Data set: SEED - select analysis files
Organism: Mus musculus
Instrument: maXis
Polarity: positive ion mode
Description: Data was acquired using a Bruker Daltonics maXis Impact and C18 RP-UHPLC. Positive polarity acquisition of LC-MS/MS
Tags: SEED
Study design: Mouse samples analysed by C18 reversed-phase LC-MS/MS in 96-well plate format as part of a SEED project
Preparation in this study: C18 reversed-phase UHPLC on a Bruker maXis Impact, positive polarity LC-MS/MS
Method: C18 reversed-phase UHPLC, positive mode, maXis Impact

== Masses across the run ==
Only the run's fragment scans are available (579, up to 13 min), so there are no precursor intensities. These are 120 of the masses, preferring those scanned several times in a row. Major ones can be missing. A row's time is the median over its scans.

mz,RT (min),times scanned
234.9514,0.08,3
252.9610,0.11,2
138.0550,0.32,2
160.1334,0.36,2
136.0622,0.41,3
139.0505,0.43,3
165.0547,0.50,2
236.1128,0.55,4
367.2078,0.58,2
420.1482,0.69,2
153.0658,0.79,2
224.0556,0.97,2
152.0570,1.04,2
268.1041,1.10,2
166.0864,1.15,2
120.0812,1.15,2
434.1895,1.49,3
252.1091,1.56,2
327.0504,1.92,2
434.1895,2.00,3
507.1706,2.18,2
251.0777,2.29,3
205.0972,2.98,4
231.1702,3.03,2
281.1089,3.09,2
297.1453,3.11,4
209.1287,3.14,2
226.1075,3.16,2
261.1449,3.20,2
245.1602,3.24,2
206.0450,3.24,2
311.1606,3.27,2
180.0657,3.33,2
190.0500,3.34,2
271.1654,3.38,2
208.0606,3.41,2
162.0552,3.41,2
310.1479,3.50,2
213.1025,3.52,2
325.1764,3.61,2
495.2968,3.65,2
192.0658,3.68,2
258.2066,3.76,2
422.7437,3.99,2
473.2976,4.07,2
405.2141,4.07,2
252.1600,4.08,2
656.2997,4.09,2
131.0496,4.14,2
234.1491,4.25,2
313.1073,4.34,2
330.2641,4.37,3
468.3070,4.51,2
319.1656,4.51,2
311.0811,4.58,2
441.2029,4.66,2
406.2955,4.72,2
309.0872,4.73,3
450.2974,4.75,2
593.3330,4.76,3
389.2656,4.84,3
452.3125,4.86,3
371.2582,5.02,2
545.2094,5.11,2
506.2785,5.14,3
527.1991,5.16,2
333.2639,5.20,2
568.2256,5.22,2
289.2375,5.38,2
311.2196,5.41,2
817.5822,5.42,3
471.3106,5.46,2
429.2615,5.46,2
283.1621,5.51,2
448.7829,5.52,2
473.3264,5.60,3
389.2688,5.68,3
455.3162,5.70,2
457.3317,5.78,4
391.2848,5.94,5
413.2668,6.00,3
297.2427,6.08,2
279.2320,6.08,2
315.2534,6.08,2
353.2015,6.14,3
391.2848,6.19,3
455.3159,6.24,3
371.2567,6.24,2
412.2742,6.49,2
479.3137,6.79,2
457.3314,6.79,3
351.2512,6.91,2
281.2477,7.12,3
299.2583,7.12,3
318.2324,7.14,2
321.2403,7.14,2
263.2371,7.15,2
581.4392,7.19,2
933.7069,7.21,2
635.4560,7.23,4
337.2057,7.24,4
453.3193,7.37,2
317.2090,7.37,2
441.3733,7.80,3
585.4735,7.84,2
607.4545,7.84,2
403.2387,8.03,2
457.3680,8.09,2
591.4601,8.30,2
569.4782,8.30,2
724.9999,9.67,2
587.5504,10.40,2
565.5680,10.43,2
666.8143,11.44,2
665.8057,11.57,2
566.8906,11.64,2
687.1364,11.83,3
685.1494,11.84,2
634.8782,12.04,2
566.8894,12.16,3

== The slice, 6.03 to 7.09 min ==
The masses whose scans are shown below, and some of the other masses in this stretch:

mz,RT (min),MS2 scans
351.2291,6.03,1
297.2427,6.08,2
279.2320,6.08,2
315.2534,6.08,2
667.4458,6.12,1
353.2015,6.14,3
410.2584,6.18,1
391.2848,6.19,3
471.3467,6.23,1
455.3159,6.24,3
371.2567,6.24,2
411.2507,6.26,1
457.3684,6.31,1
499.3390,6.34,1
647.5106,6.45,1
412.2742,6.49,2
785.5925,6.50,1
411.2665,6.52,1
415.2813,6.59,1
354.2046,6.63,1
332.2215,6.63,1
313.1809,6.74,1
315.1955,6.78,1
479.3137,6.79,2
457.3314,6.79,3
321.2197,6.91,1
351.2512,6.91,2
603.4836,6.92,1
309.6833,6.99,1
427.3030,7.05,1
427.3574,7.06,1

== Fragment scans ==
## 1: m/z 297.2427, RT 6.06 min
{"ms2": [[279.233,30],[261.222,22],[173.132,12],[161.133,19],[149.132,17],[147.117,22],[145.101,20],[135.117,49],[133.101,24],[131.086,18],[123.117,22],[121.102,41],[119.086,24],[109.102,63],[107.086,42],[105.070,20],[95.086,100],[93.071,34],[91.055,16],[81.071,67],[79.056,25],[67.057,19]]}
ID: The ion is C18H33O3+.
Fragment ions:
279.233: C18H31O2+ (H2O lost)
261.222: C18H29O+ (2 H2O lost)
161.133: C12H17+
149.132: C11H17+
147.117: C11H15+
145.101: C11H13+
135.117: C10H15+
133.101: C10H13+
131.086: C10H11+
123.117: C9H15+
121.102: C9H13+
119.086: C9H11+
109.102: C8H13+
107.086: C8H11+
105.070: C8H9+
95.086: C7H11+
93.071: C7H9+
91.055: C7H7+

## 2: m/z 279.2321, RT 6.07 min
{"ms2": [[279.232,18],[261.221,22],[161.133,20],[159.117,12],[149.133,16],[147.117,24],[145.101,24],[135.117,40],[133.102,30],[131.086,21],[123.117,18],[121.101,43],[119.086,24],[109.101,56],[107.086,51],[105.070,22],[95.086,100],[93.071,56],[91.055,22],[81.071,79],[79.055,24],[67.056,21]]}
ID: The ion is C18H31O2+. Class: Fatty Acyls.
Fragment ions:
279.232: precursor
261.221: C18H29O+ (H2O lost)
161.133: C12H17+
149.133: C11H17+
147.117: C11H15+
145.101: C11H13+
135.117: C10H15+
133.102: C10H13+
131.086: C10H11+
123.117: C9H15+
121.101: C9H13+
119.086: C9H11+
109.101: C8H13+
107.086: C8H11+
105.070: C8H9+
95.086: C7H11+
93.071: C7H9+
91.055: C7H7+

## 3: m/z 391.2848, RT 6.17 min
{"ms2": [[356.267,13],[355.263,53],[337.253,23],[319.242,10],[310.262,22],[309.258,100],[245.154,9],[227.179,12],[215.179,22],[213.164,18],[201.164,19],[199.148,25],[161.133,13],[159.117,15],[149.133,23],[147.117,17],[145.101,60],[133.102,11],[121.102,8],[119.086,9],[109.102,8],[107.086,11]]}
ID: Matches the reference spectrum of 12-Ketolithocholic acid. Formula C24H38O4, ion [M+H]+, structure CC(CCC(=O)O)C1CCC2C3CCC4CC(O)CCC4(C)C3CC(=O)C12C.
Fragment ions:
355.263: C24H35O2+ (2 H2O lost)
337.253: C24H33O+ (3 H2O lost)
319.242: C24H31+
309.258: C23H33+
245.154: C16H21O2+
227.179: C17H23+
215.179: C16H23+
213.164: C16H21+
201.164: C15H21+
199.148: C15H19+
161.133: C12H17+
159.117: C12H15+
149.133: C11H17+
147.117: C11H15+
145.101: C11H13+
133.102: C10H13+
121.102: C9H13+
119.086: C9H11+
109.102: C8H13+
107.086: C8H11+

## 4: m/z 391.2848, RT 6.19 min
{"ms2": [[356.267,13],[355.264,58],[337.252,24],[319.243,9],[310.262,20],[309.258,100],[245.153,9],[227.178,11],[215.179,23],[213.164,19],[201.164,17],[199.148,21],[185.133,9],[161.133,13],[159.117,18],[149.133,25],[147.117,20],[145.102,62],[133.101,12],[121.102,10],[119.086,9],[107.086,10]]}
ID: Putatively 12-Ketolithocholic acid (C24H38O4, [M+H]+): CC(CCC(=O)O)C1CCC2C3CCC4CC(O)CCC4(C)C3CC(=O)C12C. Class: Lipids and lipid-like molecules / Steroids and steroid derivatives.
Fragment ions:
355.264: C24H35O2+ (2 H2O lost)
337.252: C24H33O+ (3 H2O lost)
319.243: C24H31+
309.258: C23H33+
245.153: C16H21O2+
215.179: C16H23+
213.164: C16H21+
201.164: C15H21+
199.148: C15H19+
185.133: C14H17+
161.133: C12H17+
159.117: C12H15+
149.133: C11H17+
147.117: C11H15+
145.102: C11H13+
133.101: C10H13+
121.102: C9H13+
119.086: C9H11+
107.086: C8H11+

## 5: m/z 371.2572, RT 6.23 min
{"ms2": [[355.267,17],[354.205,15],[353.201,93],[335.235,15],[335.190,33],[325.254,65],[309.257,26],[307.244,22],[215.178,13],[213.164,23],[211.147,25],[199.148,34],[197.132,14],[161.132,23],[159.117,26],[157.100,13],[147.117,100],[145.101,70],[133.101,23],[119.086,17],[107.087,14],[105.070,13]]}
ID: The ion is C24H35O3+. Class: Steroids and steroid derivatives.
Possible structures for C24H34O3 [M+H]+ (probability):
10% CC(CCC(=O)O)C1CCC2C3C=CC4C=CCCC4(C)C3CC(=O)C12C (in silico)
4% 3-Oxo-5beta-chola-8(14),11-dien-24-oic Acid, CC(CCC(=O)O)C1CCC2=C3CCC4CC(=O)CCC4(C)C3C=CC21C
86% none of these
Fragment ions:
325.254: C23H33O+ (CH2O2 lost)
213.164: C16H21+
199.148: C15H19+
197.132: C15H17+
159.117: C12H15+
147.117: C11H15+
145.101: C11H13+
133.101: C10H13+
119.086: C9H11+
105.070: C8H9+

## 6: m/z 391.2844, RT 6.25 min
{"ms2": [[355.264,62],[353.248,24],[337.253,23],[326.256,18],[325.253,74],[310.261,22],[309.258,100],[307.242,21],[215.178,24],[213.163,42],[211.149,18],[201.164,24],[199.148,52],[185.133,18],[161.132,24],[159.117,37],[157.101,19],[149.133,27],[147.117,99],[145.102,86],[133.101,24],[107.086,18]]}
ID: Level 3: C24H38O4 | [M+H]+ | 12-Ketolithocholic acid or isomer | C12CCC3C(CC(=O)C4(C)C(C(C)CCC(=O)O)CCC34)C1(C)CCC(O)C2.
Fragment ions:
355.264: C24H35O2+ (2 H2O lost)
337.253: C24H33O+ (3 H2O lost)
309.258: C23H33+
213.163: C16H21+
201.164: C15H21+
199.148: C15H19+
185.133: C14H17+
161.132: C12H17+
159.117: C12H15+
157.101: C12H13+
149.133: C11H17+
147.117: C11H15+
145.102: C11H13+
133.101: C10H13+
107.086: C8H11+

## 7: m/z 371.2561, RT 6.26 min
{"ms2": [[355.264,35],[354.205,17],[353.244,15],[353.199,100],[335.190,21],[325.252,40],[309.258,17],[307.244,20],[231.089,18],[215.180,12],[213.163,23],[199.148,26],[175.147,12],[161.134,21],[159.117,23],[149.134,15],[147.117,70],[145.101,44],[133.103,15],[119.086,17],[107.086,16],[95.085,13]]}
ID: Small ions: 159.117 C12H15+, 147.117 C11H15+, 145.101 C11H13+, 107.086 C8H11+, 95.085 C7H11+. No formula scored well. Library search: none.

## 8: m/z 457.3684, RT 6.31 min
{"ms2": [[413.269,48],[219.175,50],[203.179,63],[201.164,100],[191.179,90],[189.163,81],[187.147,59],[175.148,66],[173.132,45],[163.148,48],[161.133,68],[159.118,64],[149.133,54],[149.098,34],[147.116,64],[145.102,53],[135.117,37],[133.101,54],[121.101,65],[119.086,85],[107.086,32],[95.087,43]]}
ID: Ion C30H49O3+, likely [M+H]+ of C30H48O3; structure open.
Fragment ions:
219.175: C15H23O+
201.164: C15H21+
191.179: C14H23+
175.148: C13H19+
173.132: C13H17+
163.148: C12H19+
161.133: C12H17+
159.118: C12H15+
149.133: C11H17+
147.116: C11H15+
145.102: C11H13+
135.117: C10H15+
133.101: C10H13+
121.101: C9H13+
119.086: C9H11+
107.086: C8H11+

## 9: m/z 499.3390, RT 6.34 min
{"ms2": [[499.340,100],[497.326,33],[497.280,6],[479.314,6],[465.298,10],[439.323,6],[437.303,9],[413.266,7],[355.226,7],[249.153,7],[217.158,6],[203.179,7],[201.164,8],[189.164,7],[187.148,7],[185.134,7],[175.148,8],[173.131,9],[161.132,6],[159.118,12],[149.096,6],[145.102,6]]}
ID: Small ions: 145.102 C11H13+. No formula scored well. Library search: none.

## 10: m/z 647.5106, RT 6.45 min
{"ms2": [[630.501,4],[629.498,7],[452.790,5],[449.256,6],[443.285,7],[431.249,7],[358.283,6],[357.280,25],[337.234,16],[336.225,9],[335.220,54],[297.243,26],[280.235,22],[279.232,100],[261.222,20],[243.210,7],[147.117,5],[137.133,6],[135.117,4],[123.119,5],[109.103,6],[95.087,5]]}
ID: Small ions: 147.117 C11H15+, 137.133 C10H17+. No formula scored well. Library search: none.

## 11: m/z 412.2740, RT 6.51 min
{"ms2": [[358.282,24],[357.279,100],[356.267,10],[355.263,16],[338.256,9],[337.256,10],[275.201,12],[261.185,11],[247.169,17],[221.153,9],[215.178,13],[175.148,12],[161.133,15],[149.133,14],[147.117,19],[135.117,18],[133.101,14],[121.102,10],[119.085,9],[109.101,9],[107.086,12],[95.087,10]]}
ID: Small ions: 161.133 C12H17+, 149.133 C11H17+, 147.117 C11H15+, 135.117 C10H15+, 133.101 C10H13+, 121.102 C9H13+, 119.085 C9H11+, 109.101 C8H13+, 107.086 C8H11+. No formula scored well. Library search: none.

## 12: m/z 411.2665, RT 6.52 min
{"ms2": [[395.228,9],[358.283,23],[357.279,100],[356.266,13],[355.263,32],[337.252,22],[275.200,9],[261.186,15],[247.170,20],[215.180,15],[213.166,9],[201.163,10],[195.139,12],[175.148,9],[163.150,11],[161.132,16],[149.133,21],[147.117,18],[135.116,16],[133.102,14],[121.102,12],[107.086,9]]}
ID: Small ions: 161.132 C12H17+, 149.133 C11H17+, 147.117 C11H15+, 133.102 C10H13+. No formula scored well. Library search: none.

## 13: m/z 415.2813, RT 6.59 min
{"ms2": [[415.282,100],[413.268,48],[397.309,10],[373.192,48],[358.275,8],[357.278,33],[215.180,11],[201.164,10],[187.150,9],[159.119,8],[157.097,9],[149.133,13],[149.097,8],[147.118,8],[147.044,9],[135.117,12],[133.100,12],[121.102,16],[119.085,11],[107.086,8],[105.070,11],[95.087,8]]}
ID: Ion formula probably C24H40NaO4+.

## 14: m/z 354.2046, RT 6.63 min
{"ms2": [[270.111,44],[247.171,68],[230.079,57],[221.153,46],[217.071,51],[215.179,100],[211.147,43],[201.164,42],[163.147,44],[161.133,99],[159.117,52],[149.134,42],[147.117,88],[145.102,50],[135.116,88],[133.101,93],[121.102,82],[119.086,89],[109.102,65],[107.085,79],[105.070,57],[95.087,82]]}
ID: Ion C20H29NNaO3+, likely [M+Na]+ of C20H29NO3; structure open. Another ion of the same compound would help confirm this.
Fragment ions:
270.111: C14H17NNaO3+ (C6H12 lost)
230.079: C11H13NNaO3+
217.071: C10H12NNaO3+•
215.179: C16H23+
201.164: C15H21+
161.133: C12H17+
159.117: C12H15+
149.134: C11H17+
147.117: C11H15+
145.102: C11H13+
135.116: C10H15+
133.101: C10H13+
121.102: C9H13+
119.086: C9H11+
109.102: C8H13+
107.085: C8H11+
105.070: C8H9+

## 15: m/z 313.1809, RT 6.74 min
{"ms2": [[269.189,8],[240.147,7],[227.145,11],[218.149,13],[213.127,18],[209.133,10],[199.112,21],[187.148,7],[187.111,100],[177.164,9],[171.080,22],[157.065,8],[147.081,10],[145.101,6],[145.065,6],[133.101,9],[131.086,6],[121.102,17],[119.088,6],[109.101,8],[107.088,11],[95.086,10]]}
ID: Ion formula probably C20H25O3+.

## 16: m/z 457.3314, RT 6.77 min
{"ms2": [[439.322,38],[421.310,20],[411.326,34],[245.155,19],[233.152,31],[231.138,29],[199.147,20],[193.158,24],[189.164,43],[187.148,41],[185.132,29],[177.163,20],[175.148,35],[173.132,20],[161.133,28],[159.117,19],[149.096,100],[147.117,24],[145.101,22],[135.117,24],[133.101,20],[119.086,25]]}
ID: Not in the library, but it fragments like Betulonic acid (C=C(C)C1CCC2(C(=O)O)CCC3(C)C(CCC4C5(C)CCC(=O)C(C)(C)C5CCC43C)C12) offset by +1.9793 = +O -CH2. That gives C29H44O4 ([M+H]+). The scaffold is a hypothesis.
Fragment ions:
439.322: C29H43O3+ (H2O lost)
411.326: C28H43O2+ (CH2O2 lost)
193.158: C13H21O+
189.164: C14H21+
187.148: C14H19+
185.132: C14H17+
175.148: C13H19+
173.132: C13H17+
161.133: C12H17+
159.117: C12H15+
149.096: C10H13O+
147.117: C11H15+
145.101: C11H13+
135.117: C10H15+
133.101: C10H13+
119.086: C9H11+

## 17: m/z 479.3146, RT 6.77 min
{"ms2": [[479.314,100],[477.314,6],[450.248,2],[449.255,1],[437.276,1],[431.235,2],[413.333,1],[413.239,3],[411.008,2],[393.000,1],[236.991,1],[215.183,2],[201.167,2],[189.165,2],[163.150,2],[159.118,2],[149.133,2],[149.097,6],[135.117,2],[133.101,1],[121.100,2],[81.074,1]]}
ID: Comes out with scan 16, and the two masses fit one molecule, C29H44O4, as [M+H]+ there and [M+Na]+ here. So this ion is probably C29H44NaO4+.

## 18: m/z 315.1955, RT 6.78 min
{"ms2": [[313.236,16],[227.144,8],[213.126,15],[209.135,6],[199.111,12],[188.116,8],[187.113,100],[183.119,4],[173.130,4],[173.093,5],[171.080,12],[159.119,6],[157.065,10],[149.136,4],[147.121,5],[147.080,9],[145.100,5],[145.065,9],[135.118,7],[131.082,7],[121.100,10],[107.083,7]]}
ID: Ion formula probably C20H27O3+. Another ion of the same compound would help confirm this.
Fragment ions:
227.144: C16H19O+ (C4H8O2 lost)
187.113: C13H15O+
171.080: C12H11O+
157.065: C11H9O+
147.080: C10H11O+
145.065: C10H9O+

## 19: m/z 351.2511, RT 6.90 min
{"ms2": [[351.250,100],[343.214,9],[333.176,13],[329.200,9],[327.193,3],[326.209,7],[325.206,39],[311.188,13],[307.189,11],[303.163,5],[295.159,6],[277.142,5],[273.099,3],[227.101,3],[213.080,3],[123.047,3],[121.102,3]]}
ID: The ion is C19H36NaO4+. Another ion of the same compound would help confirm this.

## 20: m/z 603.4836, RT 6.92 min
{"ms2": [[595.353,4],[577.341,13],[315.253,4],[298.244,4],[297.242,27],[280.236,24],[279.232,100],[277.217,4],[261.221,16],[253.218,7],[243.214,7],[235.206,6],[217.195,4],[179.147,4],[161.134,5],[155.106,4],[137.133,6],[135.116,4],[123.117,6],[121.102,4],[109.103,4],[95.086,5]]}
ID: Ion C34H67O8+, likely [M+H]+ of C34H66O8; structure open. A better scan would help confirm this.
Fragment ions:
279.232: C18H31O2+
261.221: C18H29O+
253.218: C16H29O2+
235.206: C16H27O+
137.133: C10H17+
123.117: C9H15+
121.102: C9H13+
95.086: C7H11+

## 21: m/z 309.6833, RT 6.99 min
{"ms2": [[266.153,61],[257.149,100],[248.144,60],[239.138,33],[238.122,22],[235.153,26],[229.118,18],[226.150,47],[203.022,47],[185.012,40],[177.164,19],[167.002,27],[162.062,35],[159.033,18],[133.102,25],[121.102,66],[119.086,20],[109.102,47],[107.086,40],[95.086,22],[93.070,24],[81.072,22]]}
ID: Small ions: 109.102 C8H13+, 107.086 C8H11+, 95.086 C7H11+, 93.070 C7H9+. No formula scored well. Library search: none.

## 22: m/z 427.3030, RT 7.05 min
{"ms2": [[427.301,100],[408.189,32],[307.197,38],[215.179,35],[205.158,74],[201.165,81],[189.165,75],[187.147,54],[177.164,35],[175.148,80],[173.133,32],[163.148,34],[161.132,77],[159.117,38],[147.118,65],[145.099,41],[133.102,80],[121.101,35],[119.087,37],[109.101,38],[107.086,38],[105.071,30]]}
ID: Small ions: 173.133 C13H17+, 163.148 C12H19+, 161.132 C12H17+, 159.117 C12H15+, 133.102 C10H13+, 121.101 C9H13+, 109.101 C8H13+, 107.086 C8H11+. No formula scored well. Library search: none.

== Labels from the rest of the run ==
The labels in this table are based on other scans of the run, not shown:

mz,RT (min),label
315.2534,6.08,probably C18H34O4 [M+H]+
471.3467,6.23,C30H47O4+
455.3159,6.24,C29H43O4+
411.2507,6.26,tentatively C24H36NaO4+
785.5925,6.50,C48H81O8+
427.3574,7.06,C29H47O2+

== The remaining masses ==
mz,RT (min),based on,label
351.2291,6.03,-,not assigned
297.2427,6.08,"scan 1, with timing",probably [M+H-H2O]+ of the molecule that gives 315.2534 (C18H34O4)
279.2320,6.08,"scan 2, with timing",probably [M+H-2H2O]+ of the molecule that gives 315.2534 (C18H34O4)
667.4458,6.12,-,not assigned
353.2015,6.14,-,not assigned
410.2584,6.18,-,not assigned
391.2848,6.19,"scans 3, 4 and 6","putatively 12-Ketolithocholic acid, C24H38O4 [M+H]+"
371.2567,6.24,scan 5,C24H35O3+
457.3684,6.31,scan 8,probably C30H48O3 [M+H]+
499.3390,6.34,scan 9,not assigned
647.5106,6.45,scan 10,not assigned
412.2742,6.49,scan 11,not assigned
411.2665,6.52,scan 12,not assigned
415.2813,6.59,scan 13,tentatively C24H40NaO4+
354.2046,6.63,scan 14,probably C20H29NO3 [M+Na]+
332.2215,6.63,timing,probably [M+H]+ of the molecule that gives 354.2046 (C20H29NO3)
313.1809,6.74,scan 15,tentatively C20H25O3+
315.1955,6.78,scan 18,tentatively C20H27O3+
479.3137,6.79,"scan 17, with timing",probably [M+Na]+ of the molecule that gives 457.3314 (C29H44O4)
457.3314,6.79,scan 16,probably C29H44O4 [M+H]+
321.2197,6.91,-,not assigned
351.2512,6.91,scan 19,probably C19H36NaO4+
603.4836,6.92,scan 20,probably C34H66O8 [M+H]+
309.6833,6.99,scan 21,not assigned
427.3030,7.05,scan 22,not assigned

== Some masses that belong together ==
- At 6.08 min, 3 masses probably come from one molecule, C18H34O4: 315.2534 [M+H]+, 297.2427 [M+H-H2O]+ and 279.2320 [M+H-2H2O]+.
- At 6.63 min, 2 masses probably come from one molecule, C20H29NO3: 354.2046 [M+Na]+ and 332.2215 [M+H]+.
- At 6.79 min, 2 masses probably come from one molecule, C29H44O4: 457.3314 [M+H]+ and 479.3137 [M+Na]+.